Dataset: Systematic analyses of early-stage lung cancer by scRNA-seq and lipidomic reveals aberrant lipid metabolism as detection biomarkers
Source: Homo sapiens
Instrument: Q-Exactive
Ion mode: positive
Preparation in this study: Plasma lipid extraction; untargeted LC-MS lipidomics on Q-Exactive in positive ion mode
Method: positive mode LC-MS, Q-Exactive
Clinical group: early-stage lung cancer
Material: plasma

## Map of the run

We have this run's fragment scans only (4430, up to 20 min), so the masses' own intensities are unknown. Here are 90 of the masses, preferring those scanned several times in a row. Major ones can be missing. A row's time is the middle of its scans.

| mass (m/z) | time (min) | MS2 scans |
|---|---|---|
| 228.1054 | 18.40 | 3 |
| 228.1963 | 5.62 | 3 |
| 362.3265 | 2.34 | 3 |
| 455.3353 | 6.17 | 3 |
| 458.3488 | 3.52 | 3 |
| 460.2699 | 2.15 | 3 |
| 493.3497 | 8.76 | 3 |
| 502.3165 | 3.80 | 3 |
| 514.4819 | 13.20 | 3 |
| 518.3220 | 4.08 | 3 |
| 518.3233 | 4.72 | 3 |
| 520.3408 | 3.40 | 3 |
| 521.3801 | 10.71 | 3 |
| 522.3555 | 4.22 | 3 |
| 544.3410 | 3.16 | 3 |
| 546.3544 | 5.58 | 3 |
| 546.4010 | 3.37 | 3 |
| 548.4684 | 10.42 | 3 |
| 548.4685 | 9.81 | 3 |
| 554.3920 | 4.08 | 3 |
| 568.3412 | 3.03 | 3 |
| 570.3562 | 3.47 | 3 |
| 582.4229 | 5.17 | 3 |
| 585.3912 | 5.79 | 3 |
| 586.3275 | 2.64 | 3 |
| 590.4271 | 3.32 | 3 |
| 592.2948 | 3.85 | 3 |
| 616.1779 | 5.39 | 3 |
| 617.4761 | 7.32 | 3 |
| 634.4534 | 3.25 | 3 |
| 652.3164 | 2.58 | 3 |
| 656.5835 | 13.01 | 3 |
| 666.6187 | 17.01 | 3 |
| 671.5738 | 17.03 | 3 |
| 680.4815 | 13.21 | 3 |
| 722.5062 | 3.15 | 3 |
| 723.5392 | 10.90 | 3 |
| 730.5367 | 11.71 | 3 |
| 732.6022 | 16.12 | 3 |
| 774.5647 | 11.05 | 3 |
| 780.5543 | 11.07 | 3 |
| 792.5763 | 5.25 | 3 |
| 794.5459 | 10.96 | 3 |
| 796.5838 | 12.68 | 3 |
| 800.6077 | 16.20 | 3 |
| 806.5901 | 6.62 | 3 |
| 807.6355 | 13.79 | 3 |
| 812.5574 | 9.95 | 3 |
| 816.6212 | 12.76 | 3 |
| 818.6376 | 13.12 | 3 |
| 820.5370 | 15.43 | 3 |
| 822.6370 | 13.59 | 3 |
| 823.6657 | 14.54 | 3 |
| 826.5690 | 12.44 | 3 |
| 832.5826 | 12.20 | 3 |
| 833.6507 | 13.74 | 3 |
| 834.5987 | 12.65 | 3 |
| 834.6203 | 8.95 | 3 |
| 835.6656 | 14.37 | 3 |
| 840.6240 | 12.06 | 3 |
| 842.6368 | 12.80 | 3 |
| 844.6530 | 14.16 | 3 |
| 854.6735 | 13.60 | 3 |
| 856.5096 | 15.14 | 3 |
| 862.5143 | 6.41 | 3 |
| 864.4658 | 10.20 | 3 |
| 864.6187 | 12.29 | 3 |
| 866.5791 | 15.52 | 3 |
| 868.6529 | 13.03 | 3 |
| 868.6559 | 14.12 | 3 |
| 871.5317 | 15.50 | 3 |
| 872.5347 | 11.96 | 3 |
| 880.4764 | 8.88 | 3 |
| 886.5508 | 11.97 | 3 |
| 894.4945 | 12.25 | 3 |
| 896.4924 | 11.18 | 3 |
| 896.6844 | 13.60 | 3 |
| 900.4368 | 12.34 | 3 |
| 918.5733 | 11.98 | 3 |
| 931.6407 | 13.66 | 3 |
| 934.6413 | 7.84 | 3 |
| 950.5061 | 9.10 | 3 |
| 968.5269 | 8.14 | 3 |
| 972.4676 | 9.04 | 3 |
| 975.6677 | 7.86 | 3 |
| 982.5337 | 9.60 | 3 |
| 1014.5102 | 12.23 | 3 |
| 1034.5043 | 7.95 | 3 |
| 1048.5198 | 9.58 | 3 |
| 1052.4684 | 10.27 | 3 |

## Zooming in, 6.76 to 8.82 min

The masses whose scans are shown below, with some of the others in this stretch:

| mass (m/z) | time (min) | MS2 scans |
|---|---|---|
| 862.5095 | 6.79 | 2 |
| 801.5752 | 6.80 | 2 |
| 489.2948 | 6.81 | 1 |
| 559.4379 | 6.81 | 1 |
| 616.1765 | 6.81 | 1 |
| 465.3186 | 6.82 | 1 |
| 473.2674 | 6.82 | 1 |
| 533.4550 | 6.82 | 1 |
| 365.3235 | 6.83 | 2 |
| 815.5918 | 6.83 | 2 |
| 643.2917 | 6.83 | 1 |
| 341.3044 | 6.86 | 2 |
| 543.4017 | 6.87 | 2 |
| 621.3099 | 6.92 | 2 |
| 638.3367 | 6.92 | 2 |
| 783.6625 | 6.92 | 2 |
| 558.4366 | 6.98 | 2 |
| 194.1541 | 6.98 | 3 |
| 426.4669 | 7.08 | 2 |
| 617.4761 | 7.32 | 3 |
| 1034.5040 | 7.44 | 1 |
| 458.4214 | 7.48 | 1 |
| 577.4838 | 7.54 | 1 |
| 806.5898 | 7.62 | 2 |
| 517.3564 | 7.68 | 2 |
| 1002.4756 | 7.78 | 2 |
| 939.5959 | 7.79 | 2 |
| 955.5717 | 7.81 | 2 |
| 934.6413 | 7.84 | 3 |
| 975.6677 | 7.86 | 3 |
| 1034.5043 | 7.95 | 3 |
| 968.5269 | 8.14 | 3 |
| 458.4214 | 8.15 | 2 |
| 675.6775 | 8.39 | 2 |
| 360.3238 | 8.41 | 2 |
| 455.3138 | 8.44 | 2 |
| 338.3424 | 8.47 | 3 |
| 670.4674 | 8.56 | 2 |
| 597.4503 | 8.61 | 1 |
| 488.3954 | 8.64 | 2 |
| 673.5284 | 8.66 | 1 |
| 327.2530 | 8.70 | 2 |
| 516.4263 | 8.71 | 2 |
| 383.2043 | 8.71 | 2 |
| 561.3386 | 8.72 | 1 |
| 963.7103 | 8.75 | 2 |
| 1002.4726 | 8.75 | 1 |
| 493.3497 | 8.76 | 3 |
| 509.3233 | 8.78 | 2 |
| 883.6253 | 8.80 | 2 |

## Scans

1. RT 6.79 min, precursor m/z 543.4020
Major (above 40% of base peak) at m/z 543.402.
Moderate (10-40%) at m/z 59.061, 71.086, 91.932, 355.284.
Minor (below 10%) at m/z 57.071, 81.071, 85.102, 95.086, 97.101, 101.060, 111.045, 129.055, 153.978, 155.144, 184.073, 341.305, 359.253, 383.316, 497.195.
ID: Best ion formula, uncertain: C32H56NaO5+. Another ion of the same compound would help confirm this.
Annotated peaks:
57.071 C4H9+
71.086 C5H11+
81.071 C6H9+
85.102 C6H13+
95.086 C7H11+
97.101 C7H13+
101.060 C5H9O2+
111.045 C6H7O2+
129.055 C6H9O3+
155.144 C10H19O+
341.305 C21H41O3+
543.402 C32H56NaO5+ (precursor)

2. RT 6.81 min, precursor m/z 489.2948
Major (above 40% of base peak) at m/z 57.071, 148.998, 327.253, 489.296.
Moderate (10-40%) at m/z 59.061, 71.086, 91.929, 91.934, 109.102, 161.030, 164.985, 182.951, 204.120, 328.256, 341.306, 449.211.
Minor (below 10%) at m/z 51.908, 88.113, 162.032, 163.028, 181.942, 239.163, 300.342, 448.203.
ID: Likely formula C23H47O7P ([M+Na]+, ion C23H47NaO7P+). Class: Glycerophospholipids. This scan alone may not settle the call.
Ranked candidates for C23H47O7P [M+Na]+:
CCCCCCCCCCCCCCCCCC(=O)OCC(O)COP(=O)(OC)OC (in silico), p=11%
CCCCCCCCCCCCCCCCCC(=O)OCC(O)COP(=O)(O)OCC (in silico), p=6%
something else, p=83%
Annotated peaks:
57.071 C4H9+
71.086 C5H11+
109.102 C8H13+
148.998 C2H7NaO4P+
239.163 C12H24NaO3+
341.306 C21H41O3+
489.296 C23H47NaO7P+ (precursor)

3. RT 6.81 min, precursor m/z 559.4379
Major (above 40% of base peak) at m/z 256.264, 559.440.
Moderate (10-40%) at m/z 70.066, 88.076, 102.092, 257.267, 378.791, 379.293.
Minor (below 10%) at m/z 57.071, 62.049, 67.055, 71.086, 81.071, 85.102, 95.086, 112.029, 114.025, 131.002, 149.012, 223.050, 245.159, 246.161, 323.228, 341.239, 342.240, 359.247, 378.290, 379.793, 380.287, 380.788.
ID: Fragments with one fitting formula: 88.076 C4H10NO+, 71.086 C5H11+, 70.066 C4H8N+, 57.071 C4H9+.

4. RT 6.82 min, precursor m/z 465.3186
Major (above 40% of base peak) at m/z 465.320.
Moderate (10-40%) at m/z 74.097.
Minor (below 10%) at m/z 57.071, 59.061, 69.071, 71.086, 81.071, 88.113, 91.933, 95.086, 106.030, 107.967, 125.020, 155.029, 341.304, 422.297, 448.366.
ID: Best ion formula, uncertain: C25H46NaO6+.

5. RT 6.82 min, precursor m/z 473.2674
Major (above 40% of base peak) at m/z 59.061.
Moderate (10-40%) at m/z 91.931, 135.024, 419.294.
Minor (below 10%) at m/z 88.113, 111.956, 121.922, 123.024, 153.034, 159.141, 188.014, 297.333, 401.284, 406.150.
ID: Fragments with one fitting formula: 59.061 C2H7N2+. Ranked ion formulas (unconfirmed): C27H38KN4O+, score 0.76. If right, neutral C27H38N4O, [M+K]+.

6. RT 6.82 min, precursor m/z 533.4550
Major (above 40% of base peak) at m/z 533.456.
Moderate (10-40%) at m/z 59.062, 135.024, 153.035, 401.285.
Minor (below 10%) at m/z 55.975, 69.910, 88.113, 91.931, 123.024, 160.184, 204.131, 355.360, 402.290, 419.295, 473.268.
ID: Composition C32H62NaO4+; not identified further. Another ion of the same compound would help confirm this.

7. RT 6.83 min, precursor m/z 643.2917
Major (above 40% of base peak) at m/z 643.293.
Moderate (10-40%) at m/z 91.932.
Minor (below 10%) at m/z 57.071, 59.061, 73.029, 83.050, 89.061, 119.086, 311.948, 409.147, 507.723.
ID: Best ion formula, uncertain: C33H50NaO7P2+. Another ion of the same compound would help confirm this.
Annotated peaks:
57.071 C4H9+
73.029 C3H5O2+
83.050 C5H7O+
119.086 C9H11+
643.293 C33H50NaO7P2+ (precursor)

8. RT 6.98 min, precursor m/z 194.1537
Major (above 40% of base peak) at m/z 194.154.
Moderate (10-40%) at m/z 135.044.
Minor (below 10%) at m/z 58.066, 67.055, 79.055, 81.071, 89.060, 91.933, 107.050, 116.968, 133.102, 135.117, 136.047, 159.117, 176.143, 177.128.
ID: Likely formula C12H19NO ([M+H]+, ion C12H20NO+).

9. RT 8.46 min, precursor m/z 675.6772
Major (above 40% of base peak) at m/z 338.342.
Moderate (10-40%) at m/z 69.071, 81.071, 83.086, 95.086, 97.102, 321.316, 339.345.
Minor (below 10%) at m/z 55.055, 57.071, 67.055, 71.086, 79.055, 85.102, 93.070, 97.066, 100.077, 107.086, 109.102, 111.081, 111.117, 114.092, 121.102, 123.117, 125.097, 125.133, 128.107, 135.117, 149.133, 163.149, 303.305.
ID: Composition C44H87N2O2+; not identified further. Class: Fatty Acyls.
Annotated peaks:
55.055 C4H7+
57.071 C4H9+
67.055 C5H7+
69.071 C5H9+
71.086 C5H11+
81.071 C6H9+
83.086 C6H11+
85.102 C6H13+
93.070 C7H9+
95.086 C7H11+
97.066 C6H9O+
97.102 C7H13+
100.077 C5H10NO+
109.102 C8H13+
111.117 C8H15+
114.092 C6H12NO+
121.102 C9H13+
135.117 C10H15+
149.133 C11H17+
303.305 C22H39+
321.316 C22H41O+
338.342 C22H44NO+

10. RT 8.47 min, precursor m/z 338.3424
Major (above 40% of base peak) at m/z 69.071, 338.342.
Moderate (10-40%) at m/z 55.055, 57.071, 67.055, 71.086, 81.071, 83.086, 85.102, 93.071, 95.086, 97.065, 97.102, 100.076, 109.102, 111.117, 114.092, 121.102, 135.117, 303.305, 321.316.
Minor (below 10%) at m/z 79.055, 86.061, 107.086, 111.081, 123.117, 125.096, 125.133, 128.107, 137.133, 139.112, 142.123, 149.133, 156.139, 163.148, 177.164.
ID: Composition C22H44NO+; not identified further. Possibly formed in the source.
Annotated peaks:
55.055 C4H7+
57.071 C4H9+
67.055 C5H7+
69.071 C5H9+
71.086 C5H11+
79.055 C6H7+
81.071 C6H9+
83.086 C6H11+
85.102 C6H13+
86.061 C4H8NO+
93.071 C7H9+
95.086 C7H11+
97.065 C6H9O+
97.102 C7H13+
100.076 C5H10NO+
107.086 C8H11+
109.102 C8H13+
111.081 C7H11O+
111.117 C8H15+
114.092 C6H12NO+
121.102 C9H13+
123.117 C9H15+
125.096 C8H13O+
125.133 C9H17+
128.107 C7H14NO+
135.117 C10H15+
137.133 C10H17+
139.112 C9H15O+
142.123 C8H16NO+
149.133 C11H17+
156.139 C9H18NO+
163.148 C12H19+
177.164 C13H21+
303.305 C22H39+
321.316 C22H41O+
338.342 C22H44NO+ (precursor)

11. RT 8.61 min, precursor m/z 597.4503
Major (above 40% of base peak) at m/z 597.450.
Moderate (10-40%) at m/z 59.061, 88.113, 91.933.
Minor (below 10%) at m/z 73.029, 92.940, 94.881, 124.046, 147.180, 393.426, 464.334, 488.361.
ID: Best ion formula, uncertain: C36H62NaO5+. Another ion of the same compound would help confirm this.

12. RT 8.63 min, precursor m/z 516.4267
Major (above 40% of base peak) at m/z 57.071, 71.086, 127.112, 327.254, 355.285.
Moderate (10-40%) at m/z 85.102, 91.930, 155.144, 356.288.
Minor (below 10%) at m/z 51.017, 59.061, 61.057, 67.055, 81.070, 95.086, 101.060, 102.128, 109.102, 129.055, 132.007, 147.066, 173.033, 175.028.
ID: Composition C29H58NO6+; not identified further. Class: Glycerolipids.
Annotated peaks:
57.071 C4H9+
67.055 C5H7+
71.086 C5H11+
81.070 C6H9+
85.102 C6H13+
95.086 C7H11+
101.060 C5H9O2+
109.102 C8H13+
127.112 C8H15O+
129.055 C6H9O3+
147.066 C6H11O4+
155.144 C10H19O+
327.254 C19H35O4+
355.285 C21H39O4+

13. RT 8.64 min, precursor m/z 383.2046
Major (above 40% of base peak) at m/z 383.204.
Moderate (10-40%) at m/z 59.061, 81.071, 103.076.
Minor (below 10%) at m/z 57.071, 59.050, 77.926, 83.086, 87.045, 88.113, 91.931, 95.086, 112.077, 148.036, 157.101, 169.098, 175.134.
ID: [M+Na]+ of C18H32O7, probably Tributyl citrate, CCCCOC(=O)CC(O)(CC(=O)OCCCC)C(=O)OCCCC. Class: Carboxylic acids and derivatives. Another ion of the same compound would help confirm this.
Annotated peaks:
57.071 C4H9+ from *CCCC
59.050 C3H7O+
81.071 C6H9+
83.086 C6H11+
87.045 C4H7O2+
95.086 C7H11+
103.076 C5H11O2+ from *C(=O)OCCCC
157.101 C12H13+
175.134 C9H19O3+
383.204 C18H32NaO7+ (precursor)

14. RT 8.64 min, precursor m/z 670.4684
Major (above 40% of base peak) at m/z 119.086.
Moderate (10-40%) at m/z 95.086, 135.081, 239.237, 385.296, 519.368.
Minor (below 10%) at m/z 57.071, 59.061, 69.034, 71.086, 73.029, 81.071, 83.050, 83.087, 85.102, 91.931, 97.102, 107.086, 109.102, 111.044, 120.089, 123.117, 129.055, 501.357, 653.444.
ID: Likely formula C40H60O7 ([M+NH4]+, ion C40H64NO7+).
Annotated peaks:
57.071 C4H9+
69.034 C4H5O+
71.086 C5H11+
73.029 C3H5O2+
81.071 C6H9+
83.050 C5H7O+
83.087 C6H11+
85.102 C6H13+
95.086 C7H11+
107.086 C8H11+
109.102 C8H13+
111.044 C6H7O2+
119.086 C9H11+
123.117 C9H15+
129.055 C6H9O3+
135.081 C9H11O+
239.237 C16H31O+
385.296 C22H41O5+
501.357 C31H49O5+
519.368 C31H51O6+

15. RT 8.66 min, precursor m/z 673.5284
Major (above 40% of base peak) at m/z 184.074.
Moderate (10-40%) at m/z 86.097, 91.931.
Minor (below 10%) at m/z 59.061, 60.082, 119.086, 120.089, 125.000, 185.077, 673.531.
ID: SM 32:2;O2, C37H73N2O6P, [M+H]+; sphingomyelin by its class-specific fragments.
Annotated peaks:
59.061 C2H7N2+
86.097 C5H12N+
125.000 C2H6O4P+
184.074 C5H15NO4P+
673.531 C37H74N2O6P+ (precursor)

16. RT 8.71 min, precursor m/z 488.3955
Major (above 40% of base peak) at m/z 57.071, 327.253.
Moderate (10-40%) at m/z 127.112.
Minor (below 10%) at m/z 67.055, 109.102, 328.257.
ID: Best ion formula, uncertain: C27H54NO6+.
Annotated peaks:
57.071 C4H9+
67.055 C5H7+
109.102 C8H13+
127.112 C8H15O+
327.253 C19H35O4+

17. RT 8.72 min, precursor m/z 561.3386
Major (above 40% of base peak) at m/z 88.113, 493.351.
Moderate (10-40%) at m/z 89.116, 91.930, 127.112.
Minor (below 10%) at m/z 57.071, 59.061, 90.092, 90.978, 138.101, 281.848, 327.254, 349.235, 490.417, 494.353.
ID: Fragments with one fitting formula: 88.113 C5H14N+, 57.071 C4H9+. Ranked ion formulas (unconfirmed): C27H49N2O10+, score 0.10.

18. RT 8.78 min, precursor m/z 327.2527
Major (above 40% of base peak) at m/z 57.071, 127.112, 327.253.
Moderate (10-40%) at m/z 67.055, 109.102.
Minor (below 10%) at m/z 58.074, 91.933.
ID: Composition C19H35O4+; not identified further. Possibly formed in the source.
Annotated peaks:
57.071 C4H9+
67.055 C5H7+
109.102 C8H13+
127.112 C8H15O+
327.253 C19H35O4+ (precursor)

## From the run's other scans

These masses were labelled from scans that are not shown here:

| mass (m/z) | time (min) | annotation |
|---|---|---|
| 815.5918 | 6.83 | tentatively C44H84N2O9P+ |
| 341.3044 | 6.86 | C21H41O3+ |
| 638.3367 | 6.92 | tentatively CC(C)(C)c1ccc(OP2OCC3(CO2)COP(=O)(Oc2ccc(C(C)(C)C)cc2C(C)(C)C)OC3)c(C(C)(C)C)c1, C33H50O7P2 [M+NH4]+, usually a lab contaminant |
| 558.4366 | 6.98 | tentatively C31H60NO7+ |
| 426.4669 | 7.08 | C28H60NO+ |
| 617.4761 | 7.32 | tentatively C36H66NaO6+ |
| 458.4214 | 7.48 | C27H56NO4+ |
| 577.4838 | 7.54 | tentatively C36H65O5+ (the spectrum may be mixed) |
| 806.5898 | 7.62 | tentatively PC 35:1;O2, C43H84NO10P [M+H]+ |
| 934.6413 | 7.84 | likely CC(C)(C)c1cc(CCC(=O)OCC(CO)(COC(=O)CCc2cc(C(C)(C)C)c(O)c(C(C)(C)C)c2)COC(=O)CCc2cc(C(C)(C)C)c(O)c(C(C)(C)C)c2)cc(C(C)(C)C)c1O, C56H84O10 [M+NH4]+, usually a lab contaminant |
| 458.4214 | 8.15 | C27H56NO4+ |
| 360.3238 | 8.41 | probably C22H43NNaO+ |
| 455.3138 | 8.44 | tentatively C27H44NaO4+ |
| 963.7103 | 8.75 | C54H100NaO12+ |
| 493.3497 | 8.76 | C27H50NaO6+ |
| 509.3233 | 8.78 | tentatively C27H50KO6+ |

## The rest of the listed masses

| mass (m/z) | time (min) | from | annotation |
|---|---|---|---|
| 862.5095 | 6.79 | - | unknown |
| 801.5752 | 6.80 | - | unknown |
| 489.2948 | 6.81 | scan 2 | probably C23H47O7P [M+Na]+ |
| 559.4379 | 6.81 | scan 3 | unknown |
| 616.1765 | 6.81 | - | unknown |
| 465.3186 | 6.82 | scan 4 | tentatively C25H46NaO6+ |
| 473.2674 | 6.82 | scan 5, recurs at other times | unknown (perhaps background, or a peak's tail) |
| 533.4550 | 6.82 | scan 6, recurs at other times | probably C32H62NaO4+ (perhaps background, or a peak's tail) |
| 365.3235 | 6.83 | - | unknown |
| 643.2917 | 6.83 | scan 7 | tentatively C33H50NaO7P2+ |
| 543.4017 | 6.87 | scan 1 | tentatively C32H56NaO5+ |
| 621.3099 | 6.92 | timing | probably [M+H]+ of the molecule that gives 638.3367 (C33H50O7P2), usually a lab contaminant |
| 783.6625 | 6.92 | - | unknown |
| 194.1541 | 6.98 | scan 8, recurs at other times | probably C12H19NO [M+H]+ (perhaps background, or a peak's tail) |
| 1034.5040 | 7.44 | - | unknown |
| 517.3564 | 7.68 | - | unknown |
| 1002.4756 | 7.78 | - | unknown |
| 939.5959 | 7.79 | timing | probably [M+Na]+ of the molecule that gives 934.6413 (C56H84O10), usually a lab contaminant |
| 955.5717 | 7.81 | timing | probably [M+K]+ of the molecule that gives 934.6413 (C56H84O10), usually a lab contaminant |
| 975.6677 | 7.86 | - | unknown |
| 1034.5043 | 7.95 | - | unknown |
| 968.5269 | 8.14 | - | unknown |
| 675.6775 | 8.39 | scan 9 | C44H87N2O2+ |
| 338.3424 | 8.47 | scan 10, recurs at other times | C22H44NO+ (perhaps background, or a peak's tail) |
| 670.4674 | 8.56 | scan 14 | probably C40H60O7 [M+NH4]+ |
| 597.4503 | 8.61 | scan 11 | tentatively C36H62NaO5+ |
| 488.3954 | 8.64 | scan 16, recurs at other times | tentatively C27H54NO6+ (perhaps background, or a peak's tail) |
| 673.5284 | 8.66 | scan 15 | SM 32:2;O2, C37H73N2O6P [M+H]+ |
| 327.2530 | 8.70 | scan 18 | C19H35O4+ |
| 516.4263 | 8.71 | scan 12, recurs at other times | C29H58NO6+ (perhaps background, or a peak's tail) |
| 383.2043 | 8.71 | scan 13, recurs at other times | likely Tributyl citrate, C18H32O7 [M+Na]+, usually a lab contaminant (perhaps background, or a peak's tail) |
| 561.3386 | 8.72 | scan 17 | unknown |
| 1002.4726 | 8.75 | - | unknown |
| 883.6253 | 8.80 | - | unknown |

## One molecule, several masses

- At 6.92 min, 2 masses probably come from one molecule, tentatively CC(C)(C)c1ccc(OP2OCC3(CO2)COP(=O)(Oc2ccc(C(C)(C)C)cc2C(C)(C)C)OC3)c(C(C)(C)C)c1 (C33H50O7P2), usually a lab contaminant: 638.3367 [M+NH4]+ and 621.3099 [M+H]+.
- At 7.84 min, 3 masses probably come from one molecule, likely CC(C)(C)c1cc(CCC(=O)OCC(CO)(COC(=O)CCc2cc(C(C)(C)C)c(O)c(C(C)(C)C)c2)COC(=O)CCc2cc(C(C)(C)C)c(O)c(C(C)(C)C)c2)cc(C(C)(C)C)c1O (C56H84O10), usually a lab contaminant: 934.6413 [M+NH4]+, 939.5959 [M+Na]+ and 955.5717 [M+K]+.